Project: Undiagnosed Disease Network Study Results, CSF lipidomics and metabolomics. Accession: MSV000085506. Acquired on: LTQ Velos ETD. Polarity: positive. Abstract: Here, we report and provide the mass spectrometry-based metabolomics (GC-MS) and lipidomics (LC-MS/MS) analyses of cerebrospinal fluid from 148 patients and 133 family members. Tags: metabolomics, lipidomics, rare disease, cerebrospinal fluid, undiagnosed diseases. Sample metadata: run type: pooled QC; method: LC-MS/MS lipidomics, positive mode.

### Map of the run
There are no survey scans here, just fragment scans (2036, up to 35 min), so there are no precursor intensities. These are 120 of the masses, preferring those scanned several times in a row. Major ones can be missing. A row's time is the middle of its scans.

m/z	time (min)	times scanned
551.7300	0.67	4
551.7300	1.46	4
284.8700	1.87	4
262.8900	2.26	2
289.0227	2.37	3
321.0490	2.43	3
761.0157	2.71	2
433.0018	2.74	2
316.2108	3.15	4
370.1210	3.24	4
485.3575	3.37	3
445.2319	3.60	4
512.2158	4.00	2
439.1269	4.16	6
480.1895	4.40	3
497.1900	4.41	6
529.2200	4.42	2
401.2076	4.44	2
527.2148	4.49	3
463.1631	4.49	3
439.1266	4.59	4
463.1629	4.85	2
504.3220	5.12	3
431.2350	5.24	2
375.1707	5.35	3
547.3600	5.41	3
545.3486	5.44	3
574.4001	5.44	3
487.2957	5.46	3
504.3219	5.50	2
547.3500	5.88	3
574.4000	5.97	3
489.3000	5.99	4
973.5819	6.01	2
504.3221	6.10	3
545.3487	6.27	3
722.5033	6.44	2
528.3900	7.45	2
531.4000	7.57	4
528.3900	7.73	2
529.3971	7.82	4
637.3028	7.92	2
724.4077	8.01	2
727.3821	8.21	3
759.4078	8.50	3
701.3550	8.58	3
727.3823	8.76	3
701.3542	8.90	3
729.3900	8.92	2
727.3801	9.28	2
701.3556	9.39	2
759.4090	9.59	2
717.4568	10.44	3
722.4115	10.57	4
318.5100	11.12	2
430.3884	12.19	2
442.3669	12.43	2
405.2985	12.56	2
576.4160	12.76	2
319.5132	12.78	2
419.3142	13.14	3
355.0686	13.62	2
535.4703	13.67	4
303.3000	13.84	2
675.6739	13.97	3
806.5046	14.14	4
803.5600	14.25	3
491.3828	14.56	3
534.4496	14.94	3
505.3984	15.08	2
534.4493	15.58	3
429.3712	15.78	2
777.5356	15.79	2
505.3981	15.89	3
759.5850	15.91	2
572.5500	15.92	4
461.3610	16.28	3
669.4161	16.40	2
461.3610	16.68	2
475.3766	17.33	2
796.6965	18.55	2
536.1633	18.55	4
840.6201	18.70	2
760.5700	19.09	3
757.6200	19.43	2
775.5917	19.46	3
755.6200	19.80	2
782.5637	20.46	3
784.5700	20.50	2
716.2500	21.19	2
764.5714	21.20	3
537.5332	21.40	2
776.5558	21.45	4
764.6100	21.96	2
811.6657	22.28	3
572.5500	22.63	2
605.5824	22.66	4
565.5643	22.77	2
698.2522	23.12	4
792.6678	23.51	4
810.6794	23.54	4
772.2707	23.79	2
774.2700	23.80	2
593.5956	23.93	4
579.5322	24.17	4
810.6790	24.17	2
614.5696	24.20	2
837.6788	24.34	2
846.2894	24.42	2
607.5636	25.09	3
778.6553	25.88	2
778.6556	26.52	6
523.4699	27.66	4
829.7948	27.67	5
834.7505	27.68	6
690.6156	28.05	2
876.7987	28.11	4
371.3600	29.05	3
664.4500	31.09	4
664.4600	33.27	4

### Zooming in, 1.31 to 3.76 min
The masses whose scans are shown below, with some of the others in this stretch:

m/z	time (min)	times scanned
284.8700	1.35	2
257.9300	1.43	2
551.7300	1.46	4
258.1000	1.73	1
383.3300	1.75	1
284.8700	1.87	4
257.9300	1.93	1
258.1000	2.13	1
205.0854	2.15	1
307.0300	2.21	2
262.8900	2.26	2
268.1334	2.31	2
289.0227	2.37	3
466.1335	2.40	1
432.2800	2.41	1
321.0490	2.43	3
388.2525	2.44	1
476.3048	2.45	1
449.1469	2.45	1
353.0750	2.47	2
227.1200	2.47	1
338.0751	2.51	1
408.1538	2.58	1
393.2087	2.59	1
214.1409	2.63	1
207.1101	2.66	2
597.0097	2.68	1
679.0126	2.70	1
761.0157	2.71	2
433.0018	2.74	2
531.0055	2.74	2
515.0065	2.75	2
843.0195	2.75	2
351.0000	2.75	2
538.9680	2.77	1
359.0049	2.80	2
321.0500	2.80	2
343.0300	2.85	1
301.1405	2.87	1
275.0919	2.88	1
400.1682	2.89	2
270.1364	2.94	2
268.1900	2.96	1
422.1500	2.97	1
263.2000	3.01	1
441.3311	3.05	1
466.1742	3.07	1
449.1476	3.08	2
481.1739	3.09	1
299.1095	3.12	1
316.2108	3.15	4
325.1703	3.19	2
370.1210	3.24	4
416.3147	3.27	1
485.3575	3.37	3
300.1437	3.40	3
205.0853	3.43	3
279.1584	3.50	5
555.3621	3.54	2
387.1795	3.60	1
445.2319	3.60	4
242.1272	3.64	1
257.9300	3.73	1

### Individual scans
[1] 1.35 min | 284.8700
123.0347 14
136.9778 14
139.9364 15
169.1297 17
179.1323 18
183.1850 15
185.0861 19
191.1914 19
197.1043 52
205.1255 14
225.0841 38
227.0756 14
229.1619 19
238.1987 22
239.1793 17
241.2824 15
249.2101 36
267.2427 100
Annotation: Reads as inorganic or metal-containing ion. This scan alone may not settle the call. Estimated probability 0.78.

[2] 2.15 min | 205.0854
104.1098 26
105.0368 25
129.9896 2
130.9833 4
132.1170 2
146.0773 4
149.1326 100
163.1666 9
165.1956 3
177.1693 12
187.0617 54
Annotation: Best ion formula, uncertain: C12H13O3+. This scan alone may not settle the call. Some main peaks are unassigned, so the spectrum may be mixed.

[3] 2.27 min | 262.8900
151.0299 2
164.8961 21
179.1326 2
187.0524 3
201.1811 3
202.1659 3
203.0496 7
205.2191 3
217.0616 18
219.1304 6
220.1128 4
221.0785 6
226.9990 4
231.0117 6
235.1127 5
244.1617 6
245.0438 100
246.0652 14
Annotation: Reads as inorganic or metal-containing ion. This scan alone may not settle the call. Estimated probability 0.78.

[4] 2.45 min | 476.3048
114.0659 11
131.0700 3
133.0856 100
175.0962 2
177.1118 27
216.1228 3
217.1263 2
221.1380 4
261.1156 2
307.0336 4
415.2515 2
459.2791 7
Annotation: [M+NH4]+ of C20H42O11, probably decaethylene glycol, OCCOCCOCCOCCOCCOCCOCCOCCOCCOCCO. Estimated probability 0.85. Class: Organooxygen compounds.
Ranked candidates for C20H42O11 [M+NH4]+:
- decaethylene glycol, OCCOCCOCCOCCOCCOCCOCCOCCOCCOCCO (0.85)
- other (0.15)
Peak assignments:
- 459.2791 C20H43O11+
- 177.1118 C8H17O4+ (piece *CCOCCOCCOCCO)
- 133.0856 C6H13O3+ (piece *CCOCCOCCO)

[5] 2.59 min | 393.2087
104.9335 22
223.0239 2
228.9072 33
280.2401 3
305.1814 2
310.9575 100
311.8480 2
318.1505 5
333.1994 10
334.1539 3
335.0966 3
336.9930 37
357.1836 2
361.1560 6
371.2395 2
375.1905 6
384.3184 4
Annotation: Ion formula C16H34NaO9+; adduct and structure open. This ion alone may not settle the call. Some main peaks are unassigned, so the spectrum may be mixed.

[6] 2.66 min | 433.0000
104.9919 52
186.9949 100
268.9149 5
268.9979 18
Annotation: Likely salt cluster ion: C10H15O10Na6+. Estimated probability 0.87.

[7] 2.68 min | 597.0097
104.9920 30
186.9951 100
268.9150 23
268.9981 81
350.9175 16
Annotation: Likely salt cluster ion: C14H21O14Na8+. Estimated probability 0.94.

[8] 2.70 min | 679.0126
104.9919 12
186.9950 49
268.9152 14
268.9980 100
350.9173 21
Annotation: Likely salt cluster ion: C16H24O16Na9+. Estimated probability 0.62.

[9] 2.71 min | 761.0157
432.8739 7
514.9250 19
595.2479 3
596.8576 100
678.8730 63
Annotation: Likely salt cluster ion: C18H27O18Na10+. This scan alone may not settle the call. Estimated probability 0.84.

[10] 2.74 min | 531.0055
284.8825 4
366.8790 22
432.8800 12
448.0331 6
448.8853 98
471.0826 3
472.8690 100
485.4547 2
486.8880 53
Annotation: Reads as inorganic or metal-containing ion. Estimated probability 0.80.

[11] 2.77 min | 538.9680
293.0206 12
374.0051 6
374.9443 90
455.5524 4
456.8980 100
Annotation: Reads as inorganic or metal-containing ion. Estimated probability 0.65.

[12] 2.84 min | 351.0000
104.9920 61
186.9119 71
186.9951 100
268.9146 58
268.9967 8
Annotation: Likely salt cluster ion: C8H12O8Na5+. This scan alone may not settle the call. Estimated probability 0.95.

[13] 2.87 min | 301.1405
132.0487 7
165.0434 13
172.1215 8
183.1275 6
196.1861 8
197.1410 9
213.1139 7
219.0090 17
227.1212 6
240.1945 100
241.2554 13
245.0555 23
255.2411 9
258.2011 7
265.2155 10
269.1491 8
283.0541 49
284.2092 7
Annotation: Best ion formula, uncertain: C16H22NaO4+. This scan alone may not settle the call.

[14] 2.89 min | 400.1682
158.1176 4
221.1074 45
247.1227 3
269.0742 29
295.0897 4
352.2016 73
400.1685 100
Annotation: Quetiapine Sulfoxide, C21H25N3O3S, [M+H]+, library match (level 2). SMILES N1(C2=Nc3ccccc3S(=O)c3ccccc32)CCN(CCOCCO)CC1.
Peak assignments:
- 400.1685 C21H26N3O3S+ (precursor)
- 352.2016 C21H26N3O2+
- 295.0897 C17H15N2OS+
- 269.0742 C15H13N2OS+
- 247.1227 C17H15N2+
- 221.1074 C15H13N2+
- 158.1176 C8H16NO2+

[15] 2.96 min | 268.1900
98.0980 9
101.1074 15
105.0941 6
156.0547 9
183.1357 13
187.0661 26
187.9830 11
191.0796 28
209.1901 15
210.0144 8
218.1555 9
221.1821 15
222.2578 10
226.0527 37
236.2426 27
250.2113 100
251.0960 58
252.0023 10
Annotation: Best ion formula, uncertain: C15H26NO3+. Some main peaks are unassigned, so the spectrum may be mixed.

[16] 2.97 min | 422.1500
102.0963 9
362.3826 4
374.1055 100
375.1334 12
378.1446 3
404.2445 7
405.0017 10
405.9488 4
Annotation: Elutes with scan 14, and the two masses fit one molecule, C21H25N3O3S, as [M+H]+ there and [M+Na]+ here. [M+Na]+ of C21H25N3O3S; best candidate, uncertain: Quetiapine Sulfoxide, [O-][S+]1c2ccccc2N=C(N2CCN(CCOCCO)CC2)c2ccccc21. This ion alone may not settle the call. Estimated probability 0.63.

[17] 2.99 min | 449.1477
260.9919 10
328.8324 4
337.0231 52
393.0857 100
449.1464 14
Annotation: Neutral losses: C4H8 to 393.0857. Tentative formulas, best first: C19H31O8P2+ 0.38; C24H27NaO5P+ 0.13. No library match.

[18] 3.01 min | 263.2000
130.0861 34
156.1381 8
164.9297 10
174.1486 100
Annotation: No formula scored well. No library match.

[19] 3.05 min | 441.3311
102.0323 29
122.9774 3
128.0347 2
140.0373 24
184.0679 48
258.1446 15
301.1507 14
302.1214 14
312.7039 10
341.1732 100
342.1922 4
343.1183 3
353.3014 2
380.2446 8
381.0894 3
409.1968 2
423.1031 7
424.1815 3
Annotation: Ion formula C24H45N2O5+; adduct and structure open. This scan alone may not settle the call. Some main peaks are unassigned, so the spectrum may be mixed.

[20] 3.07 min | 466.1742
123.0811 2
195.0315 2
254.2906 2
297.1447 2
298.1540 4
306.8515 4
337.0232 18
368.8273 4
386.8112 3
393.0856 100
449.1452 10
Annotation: Tentative formulas, best first: C28H24N3O4+ 0.65. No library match.

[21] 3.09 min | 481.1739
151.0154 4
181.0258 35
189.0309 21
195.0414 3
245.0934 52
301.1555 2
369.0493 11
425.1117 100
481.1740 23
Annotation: Neutral losses: C4H8 to 425.1117. Tentative formulas, best first: C20H35O9P2+ 0.41; C25H31NaO6P+ 0.15. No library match.

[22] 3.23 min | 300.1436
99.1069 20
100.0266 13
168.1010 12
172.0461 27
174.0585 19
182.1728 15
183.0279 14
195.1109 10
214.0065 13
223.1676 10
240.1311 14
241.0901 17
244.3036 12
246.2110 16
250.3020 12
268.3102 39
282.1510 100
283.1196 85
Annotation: Neutral losses: C5H8O4 to 168.1010. No formula scored well. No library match.

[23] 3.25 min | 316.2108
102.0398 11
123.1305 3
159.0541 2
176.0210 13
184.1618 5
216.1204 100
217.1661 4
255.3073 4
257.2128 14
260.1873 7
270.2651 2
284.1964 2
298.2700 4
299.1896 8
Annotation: Ion formula C16H30NO5+; adduct and structure open. This scan alone may not settle the call. Some main peaks are unassigned, so the spectrum may be mixed.

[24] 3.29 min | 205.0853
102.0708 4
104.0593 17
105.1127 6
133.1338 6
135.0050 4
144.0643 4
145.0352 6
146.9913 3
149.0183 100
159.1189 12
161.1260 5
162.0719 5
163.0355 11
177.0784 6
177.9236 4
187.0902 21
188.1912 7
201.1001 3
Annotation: Best ion formula, uncertain: C12H13O3+. This scan alone may not settle the call. Some main peaks are unassigned, so the spectrum may be mixed.

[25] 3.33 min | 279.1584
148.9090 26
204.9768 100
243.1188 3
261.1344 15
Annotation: Best ion formula, uncertain: C16H23O4+. This scan alone may not settle the call. Some main peaks are unassigned, so the spectrum may be mixed.

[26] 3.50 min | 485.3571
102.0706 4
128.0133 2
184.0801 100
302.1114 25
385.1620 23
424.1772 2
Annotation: Best ion formula, uncertain: C26H49N2O6+. This scan alone may not settle the call.

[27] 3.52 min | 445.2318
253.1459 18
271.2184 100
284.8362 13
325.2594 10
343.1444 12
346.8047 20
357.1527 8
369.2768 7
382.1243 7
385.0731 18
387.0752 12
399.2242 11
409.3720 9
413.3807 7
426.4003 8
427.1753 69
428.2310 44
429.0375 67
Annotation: Best ion formula, uncertain: C24H33N2O6+.

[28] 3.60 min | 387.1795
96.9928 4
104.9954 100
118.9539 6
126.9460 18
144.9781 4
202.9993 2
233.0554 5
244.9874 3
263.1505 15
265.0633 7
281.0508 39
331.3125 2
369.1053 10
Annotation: Best ion formula, uncertain: C22H27O6+. This scan alone may not settle the call. Some main peaks are unassigned, so the spectrum may be mixed.

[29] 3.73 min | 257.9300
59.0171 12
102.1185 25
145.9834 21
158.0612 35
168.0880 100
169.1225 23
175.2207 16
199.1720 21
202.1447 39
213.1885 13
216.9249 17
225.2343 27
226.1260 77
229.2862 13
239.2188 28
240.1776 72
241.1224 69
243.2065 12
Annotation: No formula scored well. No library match.

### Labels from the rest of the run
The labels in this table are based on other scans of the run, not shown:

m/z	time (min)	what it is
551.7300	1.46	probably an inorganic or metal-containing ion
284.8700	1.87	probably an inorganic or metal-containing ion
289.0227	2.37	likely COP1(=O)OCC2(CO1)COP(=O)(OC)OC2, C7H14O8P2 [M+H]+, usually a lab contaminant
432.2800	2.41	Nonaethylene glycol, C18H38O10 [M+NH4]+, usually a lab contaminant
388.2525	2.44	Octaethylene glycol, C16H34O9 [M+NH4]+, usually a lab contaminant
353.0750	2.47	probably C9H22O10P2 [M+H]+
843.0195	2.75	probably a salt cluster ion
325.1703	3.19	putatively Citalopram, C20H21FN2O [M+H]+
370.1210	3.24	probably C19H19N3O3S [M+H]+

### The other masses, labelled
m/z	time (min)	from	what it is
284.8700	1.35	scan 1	probably an inorganic or metal-containing ion
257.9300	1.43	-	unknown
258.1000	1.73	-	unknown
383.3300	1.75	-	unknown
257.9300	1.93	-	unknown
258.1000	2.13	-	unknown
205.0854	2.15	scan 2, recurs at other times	tentatively C12H13O3+ (the spectrum may be mixed) (perhaps background, or a peak's tail)
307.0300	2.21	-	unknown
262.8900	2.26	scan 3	probably an inorganic or metal-containing ion
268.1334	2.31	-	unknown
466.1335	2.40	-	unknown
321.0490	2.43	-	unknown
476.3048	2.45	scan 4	likely decaethylene glycol, C20H42O11 [M+NH4]+, usually a lab contaminant
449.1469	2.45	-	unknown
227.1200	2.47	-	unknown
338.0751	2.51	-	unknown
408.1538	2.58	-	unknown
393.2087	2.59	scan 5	probably C16H34NaO9+ (the spectrum may be mixed)
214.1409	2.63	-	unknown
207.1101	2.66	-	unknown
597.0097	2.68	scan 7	probably a salt cluster ion
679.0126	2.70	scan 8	probably a salt cluster ion
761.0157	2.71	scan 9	probably a salt cluster ion
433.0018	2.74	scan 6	probably a salt cluster ion
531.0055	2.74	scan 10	probably an inorganic or metal-containing ion
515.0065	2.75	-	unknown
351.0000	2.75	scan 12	probably a salt cluster ion
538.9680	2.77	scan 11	probably an inorganic or metal-containing ion
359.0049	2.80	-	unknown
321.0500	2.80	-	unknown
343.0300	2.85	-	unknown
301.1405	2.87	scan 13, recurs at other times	tentatively C16H22NaO4+ (perhaps background, or a peak's tail)
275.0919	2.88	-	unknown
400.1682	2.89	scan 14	putatively Quetiapine Sulfoxide, C21H25N3O3S [M+H]+
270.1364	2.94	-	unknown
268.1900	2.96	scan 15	tentatively C15H26NO3+ (the spectrum may be mixed)
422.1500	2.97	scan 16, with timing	probably [M+Na]+ of the molecule that gives 400.1682 (putatively Quetiapine Sulfoxide)
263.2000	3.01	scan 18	unknown
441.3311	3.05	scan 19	probably C24H45N2O5+ (the spectrum may be mixed)
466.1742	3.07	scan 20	unknown
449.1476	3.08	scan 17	unknown
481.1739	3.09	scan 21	unknown
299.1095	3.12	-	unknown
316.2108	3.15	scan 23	probably C16H30NO5+ (the spectrum may be mixed)
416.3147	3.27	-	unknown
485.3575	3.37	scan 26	tentatively C26H49N2O6+
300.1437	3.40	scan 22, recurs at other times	unknown (perhaps background, or a peak's tail)
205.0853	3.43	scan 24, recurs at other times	tentatively C12H13O3+ (the spectrum may be mixed) (perhaps background, or a peak's tail)
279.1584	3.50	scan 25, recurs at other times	tentatively C16H23O4+ (the spectrum may be mixed) (perhaps background, or a peak's tail)
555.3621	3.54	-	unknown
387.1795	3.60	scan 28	tentatively C22H27O6+ (the spectrum may be mixed)
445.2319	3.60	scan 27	tentatively C24H33N2O6+
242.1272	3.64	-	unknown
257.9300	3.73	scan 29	unknown

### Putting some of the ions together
- At 2.89 min, 2 masses probably come from one molecule, putatively Quetiapine Sulfoxide (C21H25N3O3S): 400.1682 [M+H]+ and 422.1500 [M+Na]+.